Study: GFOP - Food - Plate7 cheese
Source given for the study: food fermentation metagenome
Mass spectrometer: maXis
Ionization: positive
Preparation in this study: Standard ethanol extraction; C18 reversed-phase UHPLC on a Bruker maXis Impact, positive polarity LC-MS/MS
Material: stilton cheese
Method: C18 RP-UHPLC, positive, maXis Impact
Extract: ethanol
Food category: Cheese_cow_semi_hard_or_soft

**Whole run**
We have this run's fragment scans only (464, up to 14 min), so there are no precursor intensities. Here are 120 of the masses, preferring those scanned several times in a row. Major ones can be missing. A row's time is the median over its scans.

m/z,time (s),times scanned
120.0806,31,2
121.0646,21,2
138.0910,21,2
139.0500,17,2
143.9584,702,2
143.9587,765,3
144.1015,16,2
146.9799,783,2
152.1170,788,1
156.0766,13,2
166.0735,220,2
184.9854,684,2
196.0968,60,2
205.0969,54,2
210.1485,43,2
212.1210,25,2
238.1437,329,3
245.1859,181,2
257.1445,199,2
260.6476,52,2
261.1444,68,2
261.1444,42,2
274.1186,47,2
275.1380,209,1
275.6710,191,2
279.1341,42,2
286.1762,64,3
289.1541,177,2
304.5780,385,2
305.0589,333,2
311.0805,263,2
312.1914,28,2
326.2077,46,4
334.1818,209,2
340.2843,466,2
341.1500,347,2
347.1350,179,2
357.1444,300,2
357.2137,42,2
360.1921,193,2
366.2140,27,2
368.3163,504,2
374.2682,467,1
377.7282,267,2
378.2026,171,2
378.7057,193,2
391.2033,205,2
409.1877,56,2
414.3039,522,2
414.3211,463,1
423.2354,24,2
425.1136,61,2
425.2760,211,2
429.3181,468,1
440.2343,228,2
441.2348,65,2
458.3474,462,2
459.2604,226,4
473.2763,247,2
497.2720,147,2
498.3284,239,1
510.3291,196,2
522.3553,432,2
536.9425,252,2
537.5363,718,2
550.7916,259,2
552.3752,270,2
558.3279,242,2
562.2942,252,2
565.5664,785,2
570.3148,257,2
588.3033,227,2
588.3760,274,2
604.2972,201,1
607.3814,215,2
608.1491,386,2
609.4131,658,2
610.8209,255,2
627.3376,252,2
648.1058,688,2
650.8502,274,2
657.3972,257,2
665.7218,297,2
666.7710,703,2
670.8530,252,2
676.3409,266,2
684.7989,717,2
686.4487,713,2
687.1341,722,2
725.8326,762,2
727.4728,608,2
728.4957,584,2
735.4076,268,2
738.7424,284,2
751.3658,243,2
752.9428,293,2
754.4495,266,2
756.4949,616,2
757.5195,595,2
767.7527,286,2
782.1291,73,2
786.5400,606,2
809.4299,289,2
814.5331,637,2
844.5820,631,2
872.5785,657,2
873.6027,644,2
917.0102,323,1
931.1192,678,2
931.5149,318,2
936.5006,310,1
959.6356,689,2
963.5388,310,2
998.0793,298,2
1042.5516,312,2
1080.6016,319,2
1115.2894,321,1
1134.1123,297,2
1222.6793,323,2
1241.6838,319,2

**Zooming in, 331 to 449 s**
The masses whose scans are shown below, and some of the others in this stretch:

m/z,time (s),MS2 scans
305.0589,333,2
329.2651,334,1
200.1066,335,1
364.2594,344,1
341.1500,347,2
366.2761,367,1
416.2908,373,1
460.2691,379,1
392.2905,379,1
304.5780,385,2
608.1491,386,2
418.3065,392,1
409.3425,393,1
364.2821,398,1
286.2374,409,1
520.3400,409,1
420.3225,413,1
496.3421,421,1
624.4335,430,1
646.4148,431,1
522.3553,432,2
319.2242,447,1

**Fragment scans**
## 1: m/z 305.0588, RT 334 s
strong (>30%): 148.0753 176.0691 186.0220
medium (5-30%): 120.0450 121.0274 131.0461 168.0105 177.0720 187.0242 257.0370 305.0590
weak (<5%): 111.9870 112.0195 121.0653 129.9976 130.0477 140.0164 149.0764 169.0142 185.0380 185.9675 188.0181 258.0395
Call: Likely formula C14H12N2O4S ([M+H]+, ion C14H13N2O4S+). (p = 0.71).
Fragment ions:
120.0450: C7H6NO+
121.0274: C7H5O2+
121.0653: C8H9O+
148.0753: C9H10NO+
168.0105: C7H6NO2S+
185.0380: C7H9N2O2S+
186.0220: C7H8NO3S+
257.0370: C13H9N2O2S+
305.0590: C14H13N2O4S+ precursor

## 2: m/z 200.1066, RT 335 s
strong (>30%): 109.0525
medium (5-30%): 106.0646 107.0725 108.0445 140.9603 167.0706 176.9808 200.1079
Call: Likely formula C13H13NO ([M+H]+, ion C13H14NO+). (p = 0.98). Class: Benzene and substituted derivatives.
Fragment ions:
106.0646: C7H8N+
108.0445: C6H6NO+
109.0525: C6H7NO+•
200.1079: C13H14NO+ precursor

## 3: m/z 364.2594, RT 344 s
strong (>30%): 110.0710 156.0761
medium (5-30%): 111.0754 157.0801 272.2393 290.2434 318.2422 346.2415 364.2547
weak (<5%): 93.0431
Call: A weak lead: FA 14:1 amide of histidine, C20H33N3O3, [M+H]+. (p = 0.60).
Fragment ions:
110.0710: C5H8N3+
156.0761: C6H10N3O2+

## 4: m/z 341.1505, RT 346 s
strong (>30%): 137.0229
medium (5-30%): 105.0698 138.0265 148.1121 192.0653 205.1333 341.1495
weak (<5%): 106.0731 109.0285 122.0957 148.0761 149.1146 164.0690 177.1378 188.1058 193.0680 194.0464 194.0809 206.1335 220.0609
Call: Likely formula C19H20N2O4 ([M+H]+, ion C19H21N2O4+). (p = 0.95). Class: Carboxylic acids and derivatives.
Fragment ions:
105.0698: C8H9+
137.0229: C7H5O3+
148.1121: C10H14N+
192.0653: C10H10NO3+
205.1333: C12H17N2O+
341.1495: C19H21N2O4+ precursor

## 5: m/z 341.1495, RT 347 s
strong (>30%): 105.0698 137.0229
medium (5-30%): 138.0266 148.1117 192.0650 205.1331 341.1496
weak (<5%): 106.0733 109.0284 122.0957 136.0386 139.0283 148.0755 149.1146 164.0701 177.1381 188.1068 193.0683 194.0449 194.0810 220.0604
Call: Likely formula C19H20N2O4 ([M+H]+, ion C19H21N2O4+). (p = 0.95). Class: Carboxylic acids and derivatives.
Fragment ions:
105.0698: C8H9+
137.0229: C7H5O3+
148.1117: C10H14N+
192.0650: C10H10NO3+
205.1331: C12H17N2O+
341.1496: C19H21N2O4+ precursor

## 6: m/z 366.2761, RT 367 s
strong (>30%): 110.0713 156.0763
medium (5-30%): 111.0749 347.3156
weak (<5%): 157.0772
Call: Likely formula C20H35N3O3 ([M+H]+, ion C20H36N3O3+). (p = 0.71).
Fragment ions:
110.0713: C5H8N3+
156.0763: C6H10N3O2+

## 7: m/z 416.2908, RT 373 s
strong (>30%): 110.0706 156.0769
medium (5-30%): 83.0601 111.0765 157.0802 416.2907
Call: Likely formula C24H37N3O3 ([M+H]+, ion C24H38N3O3+). (p = 0.98). Class: Carboxylic acids and derivatives.
Fragment ions:
83.0601: C4H7N2+
110.0706: C5H8N3+
156.0769: C6H10N3O2+
416.2907: C24H38N3O3+ precursor

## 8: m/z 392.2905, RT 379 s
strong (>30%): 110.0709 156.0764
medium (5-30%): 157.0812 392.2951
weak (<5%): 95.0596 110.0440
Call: Likely formula C22H37N3O3 ([M+H]+, ion C22H38N3O3+). (p = 0.99). Class: Carboxylic acids and derivatives.
Fragment ions:
95.0596: C5H7N2+
110.0709: C5H8N3+
156.0764: C6H10N3O2+
392.2951: C22H38N3O3+ precursor

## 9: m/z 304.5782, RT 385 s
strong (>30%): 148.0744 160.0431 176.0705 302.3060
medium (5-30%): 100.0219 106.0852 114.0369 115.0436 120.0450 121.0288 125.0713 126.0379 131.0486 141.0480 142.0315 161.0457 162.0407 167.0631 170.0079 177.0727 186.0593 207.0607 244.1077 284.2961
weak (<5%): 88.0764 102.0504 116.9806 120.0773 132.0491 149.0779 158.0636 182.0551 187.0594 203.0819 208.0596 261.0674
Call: No confident match or formula.

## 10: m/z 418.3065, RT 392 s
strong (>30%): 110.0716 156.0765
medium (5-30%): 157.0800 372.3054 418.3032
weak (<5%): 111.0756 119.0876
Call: Likely formula C24H39N3O3 ([M+H]+, ion C24H40N3O3+). (p = 0.99). Class: Carboxylic acids and derivatives.
Fragment ions:
110.0716: C5H8N3+
156.0765: C6H10N3O2+
418.3032: C24H40N3O3+ precursor

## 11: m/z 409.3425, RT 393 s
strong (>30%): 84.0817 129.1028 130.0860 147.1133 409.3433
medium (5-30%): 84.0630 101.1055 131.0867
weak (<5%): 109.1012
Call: [M+H]+ of C24H44N2O3. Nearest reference: FA 18:2 amide of lysine; the fit is partial. Double-bond position and branching are not determined. Compound class: N-acyl amide.
Fragment ions:
84.0817: C5H10N+
109.1012: C8H13+
129.1028: C6H13N2O+
130.0860: C6H12NO2+
147.1133: C6H15N2O2+
409.3433: C24H45N2O3+ precursor

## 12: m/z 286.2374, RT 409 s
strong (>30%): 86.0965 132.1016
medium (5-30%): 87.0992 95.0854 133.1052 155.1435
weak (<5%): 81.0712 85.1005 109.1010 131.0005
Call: [M+H]+ of C16H31NO3; a weak lead is 2-(decanoylamino)hexanoic acid, CCCCCCCCCC(=O)NC(CCCC)C(=O)O or something close to it. (p = 0.51). Class: Carboxylic acids and derivatives.
Fragment ions:
86.0965: C5H12N+
95.0854: C7H11+
132.1016: C6H14NO2+
155.1435: C10H19O+

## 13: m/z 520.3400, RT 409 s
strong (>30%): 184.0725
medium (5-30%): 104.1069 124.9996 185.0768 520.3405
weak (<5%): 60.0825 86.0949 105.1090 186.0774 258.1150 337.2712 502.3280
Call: LPC 18:2, C26H50NO7P, [M+H]+; lysophosphatidylcholine by its class-specific fragments.
Fragment ions:
104.1069: C5H14NO+
124.9996: C2H6O4P+
184.0725: C5H15NO4P+
520.3405: C26H51NO7P+ precursor

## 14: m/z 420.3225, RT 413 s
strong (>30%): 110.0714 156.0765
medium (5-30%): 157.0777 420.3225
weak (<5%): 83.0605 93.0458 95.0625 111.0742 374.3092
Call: A weak lead: FA 18:1 amide of histidine, C24H41N3O3, [M+H]+. (p = 0.54).
Fragment ions:
110.0714: C5H8N3+
156.0765: C6H10N3O2+
420.3225: C24H42N3O3+ precursor

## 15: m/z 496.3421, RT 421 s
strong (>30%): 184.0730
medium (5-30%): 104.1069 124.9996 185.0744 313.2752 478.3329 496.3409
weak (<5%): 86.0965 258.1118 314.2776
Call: Lipid: LPC 16:0 (C24H50NO7P, [M+H]+).
Fragment ions:
104.1069: C5H14NO+
124.9996: C2H6O4P+
184.0730: C5H15NO4P+
496.3409: C24H51NO7P+ precursor

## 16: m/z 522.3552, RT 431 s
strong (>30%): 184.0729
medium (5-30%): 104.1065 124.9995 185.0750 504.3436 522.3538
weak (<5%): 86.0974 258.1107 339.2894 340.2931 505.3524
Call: Fragments are those of a lysophosphatidylcholine. Mass fits LPC 18:1, C26H52NO7P, as [M+H]+.
Fragment ions:
86.0974: C5H12N+
104.1065: C5H14NO+
124.9995: C2H6O4P+
184.0729: C5H15NO4P+
339.2894: C21H39O3+
504.3436: C26H51NO6P+
522.3538: C26H53NO7P+ precursor

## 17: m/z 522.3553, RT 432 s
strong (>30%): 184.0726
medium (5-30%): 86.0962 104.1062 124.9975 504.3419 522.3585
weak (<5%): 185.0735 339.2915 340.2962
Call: Lipid: LPC 18:1 (C26H52NO7P, [M+H]+).
Fragment ions:
86.0962: C5H12N+
104.1062: C5H14NO+
184.0726: C5H15NO4P+
522.3585: C26H53NO7P+ precursor

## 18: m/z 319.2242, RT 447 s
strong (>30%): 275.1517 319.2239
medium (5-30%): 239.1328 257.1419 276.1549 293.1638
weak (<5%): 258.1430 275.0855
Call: The ion is C18H32NaO3+. This ion alone may not settle the call. Some main peaks are unassigned, so the spectrum may be mixed.

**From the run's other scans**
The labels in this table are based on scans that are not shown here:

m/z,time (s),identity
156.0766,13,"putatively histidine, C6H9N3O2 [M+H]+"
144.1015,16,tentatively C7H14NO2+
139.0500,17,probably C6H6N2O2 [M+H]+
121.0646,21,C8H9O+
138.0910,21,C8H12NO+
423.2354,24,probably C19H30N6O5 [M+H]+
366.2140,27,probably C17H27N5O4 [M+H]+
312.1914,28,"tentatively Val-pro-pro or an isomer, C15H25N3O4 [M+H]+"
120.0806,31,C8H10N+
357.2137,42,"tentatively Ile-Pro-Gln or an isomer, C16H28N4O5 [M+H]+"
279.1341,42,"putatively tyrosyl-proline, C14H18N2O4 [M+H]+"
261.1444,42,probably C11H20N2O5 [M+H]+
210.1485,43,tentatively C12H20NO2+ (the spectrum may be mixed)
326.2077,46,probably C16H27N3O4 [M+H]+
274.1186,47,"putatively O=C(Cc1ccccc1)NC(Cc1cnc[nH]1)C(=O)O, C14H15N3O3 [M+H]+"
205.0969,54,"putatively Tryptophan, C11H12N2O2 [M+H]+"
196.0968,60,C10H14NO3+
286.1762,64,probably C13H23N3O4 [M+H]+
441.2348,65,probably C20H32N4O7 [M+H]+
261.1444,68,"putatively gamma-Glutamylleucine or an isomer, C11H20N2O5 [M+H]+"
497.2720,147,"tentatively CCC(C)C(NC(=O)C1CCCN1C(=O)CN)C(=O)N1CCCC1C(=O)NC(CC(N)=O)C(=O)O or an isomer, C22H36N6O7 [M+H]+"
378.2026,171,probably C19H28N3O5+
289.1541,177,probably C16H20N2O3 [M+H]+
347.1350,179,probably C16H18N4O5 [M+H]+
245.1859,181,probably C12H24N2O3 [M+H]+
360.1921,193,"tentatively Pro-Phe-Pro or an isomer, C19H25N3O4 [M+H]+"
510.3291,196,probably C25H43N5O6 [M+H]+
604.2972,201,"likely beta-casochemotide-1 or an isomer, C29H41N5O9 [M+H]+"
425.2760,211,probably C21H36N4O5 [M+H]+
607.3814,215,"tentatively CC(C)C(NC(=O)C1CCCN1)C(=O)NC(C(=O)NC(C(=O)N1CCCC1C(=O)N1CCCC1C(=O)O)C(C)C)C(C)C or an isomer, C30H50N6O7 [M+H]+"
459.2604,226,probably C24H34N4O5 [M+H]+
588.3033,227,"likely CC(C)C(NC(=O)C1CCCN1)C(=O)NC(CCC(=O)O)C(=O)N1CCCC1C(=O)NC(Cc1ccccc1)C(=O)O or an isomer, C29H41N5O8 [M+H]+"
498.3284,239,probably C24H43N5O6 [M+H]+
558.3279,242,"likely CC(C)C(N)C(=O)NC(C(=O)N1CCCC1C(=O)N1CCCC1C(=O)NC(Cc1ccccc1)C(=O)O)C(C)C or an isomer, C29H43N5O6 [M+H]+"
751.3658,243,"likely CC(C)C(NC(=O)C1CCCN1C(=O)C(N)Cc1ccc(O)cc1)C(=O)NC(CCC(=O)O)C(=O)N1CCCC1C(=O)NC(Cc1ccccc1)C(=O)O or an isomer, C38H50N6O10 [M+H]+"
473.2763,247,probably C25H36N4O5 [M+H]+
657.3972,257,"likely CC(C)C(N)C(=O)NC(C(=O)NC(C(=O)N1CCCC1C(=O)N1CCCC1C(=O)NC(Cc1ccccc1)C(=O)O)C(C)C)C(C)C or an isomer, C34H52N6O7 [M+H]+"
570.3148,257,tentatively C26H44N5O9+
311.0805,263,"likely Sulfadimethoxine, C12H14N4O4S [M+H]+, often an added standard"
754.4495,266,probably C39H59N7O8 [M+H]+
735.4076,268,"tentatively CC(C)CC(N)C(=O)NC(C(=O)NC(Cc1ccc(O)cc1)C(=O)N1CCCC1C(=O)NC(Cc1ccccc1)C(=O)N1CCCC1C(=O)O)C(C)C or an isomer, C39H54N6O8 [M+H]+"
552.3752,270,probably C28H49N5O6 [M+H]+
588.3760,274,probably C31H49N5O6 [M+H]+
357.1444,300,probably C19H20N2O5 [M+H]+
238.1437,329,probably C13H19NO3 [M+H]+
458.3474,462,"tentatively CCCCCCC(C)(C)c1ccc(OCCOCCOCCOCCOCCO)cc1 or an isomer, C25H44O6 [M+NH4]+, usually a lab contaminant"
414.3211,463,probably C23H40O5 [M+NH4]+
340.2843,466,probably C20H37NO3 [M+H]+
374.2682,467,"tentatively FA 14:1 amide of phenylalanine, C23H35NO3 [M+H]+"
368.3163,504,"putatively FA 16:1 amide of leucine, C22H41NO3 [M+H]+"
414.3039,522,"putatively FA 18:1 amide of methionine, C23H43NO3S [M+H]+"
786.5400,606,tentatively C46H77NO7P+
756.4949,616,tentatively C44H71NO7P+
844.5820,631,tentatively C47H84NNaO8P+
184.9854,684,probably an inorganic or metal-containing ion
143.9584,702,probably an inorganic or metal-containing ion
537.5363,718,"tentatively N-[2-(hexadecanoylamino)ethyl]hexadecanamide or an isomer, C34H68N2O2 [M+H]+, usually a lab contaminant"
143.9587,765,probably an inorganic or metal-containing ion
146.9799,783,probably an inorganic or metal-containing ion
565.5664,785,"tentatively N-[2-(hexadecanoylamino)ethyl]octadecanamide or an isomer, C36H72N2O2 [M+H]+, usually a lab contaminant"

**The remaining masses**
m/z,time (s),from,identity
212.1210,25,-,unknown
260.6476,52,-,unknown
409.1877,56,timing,probably [2M+H]+ of the molecule that gives 205.0969 (putatively Tryptophan)
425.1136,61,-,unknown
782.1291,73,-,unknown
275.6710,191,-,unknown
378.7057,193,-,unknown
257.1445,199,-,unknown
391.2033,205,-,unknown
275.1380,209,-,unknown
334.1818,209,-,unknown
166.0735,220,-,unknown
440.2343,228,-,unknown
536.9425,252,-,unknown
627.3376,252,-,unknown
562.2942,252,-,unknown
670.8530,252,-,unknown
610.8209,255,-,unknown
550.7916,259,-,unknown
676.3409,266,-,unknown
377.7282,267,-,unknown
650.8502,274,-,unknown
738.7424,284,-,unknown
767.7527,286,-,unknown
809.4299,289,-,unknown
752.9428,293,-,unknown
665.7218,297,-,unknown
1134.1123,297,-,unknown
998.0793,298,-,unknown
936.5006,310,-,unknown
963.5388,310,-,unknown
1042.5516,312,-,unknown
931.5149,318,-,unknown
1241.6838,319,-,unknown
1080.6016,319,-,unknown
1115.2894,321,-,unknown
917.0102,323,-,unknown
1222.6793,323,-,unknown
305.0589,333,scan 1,probably C14H12N2O4S [M+H]+
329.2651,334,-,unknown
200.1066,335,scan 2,probably C13H13NO [M+H]+
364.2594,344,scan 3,"tentatively FA 14:1 amide of histidine, C20H33N3O3 [M+H]+"
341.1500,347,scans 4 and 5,probably C19H20N2O4 [M+H]+
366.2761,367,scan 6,probably C20H35N3O3 [M+H]+
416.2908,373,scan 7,probably C24H37N3O3 [M+H]+
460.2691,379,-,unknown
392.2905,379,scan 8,probably C22H37N3O3 [M+H]+
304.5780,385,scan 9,unknown
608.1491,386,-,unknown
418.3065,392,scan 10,probably C24H39N3O3 [M+H]+
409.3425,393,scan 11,"tentatively FA 18:2 amide of lysine or an isomer, C24H44N2O3 [M+H]+"
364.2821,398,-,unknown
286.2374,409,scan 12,"tentatively 2-(decanoylamino)hexanoic acid or an isomer, C16H31NO3 [M+H]+"
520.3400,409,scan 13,"LPC 18:2, C26H50NO7P [M+H]+"
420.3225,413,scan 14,"tentatively FA 18:1 amide of histidine, C24H41N3O3 [M+H]+"
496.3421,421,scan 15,"LPC 16:0, C24H50NO7P [M+H]+"
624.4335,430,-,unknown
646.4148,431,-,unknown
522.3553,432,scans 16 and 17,"LPC 18:1, C26H52NO7P [M+H]+"
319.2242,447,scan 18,probably C18H32NaO3+ (the spectrum may be mixed)
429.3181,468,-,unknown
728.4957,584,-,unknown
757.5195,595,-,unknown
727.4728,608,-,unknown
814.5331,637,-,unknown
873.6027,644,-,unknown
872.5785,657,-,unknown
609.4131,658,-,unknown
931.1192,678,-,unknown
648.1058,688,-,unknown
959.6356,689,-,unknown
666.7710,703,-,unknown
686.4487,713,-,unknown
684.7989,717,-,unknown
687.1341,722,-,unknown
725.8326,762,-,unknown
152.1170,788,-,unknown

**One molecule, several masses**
- At 54 s, 2 masses probably come from one molecule, putatively Tryptophan (C11H12N2O2): 205.0969 [M+H]+ and 409.1877 [2M+H]+.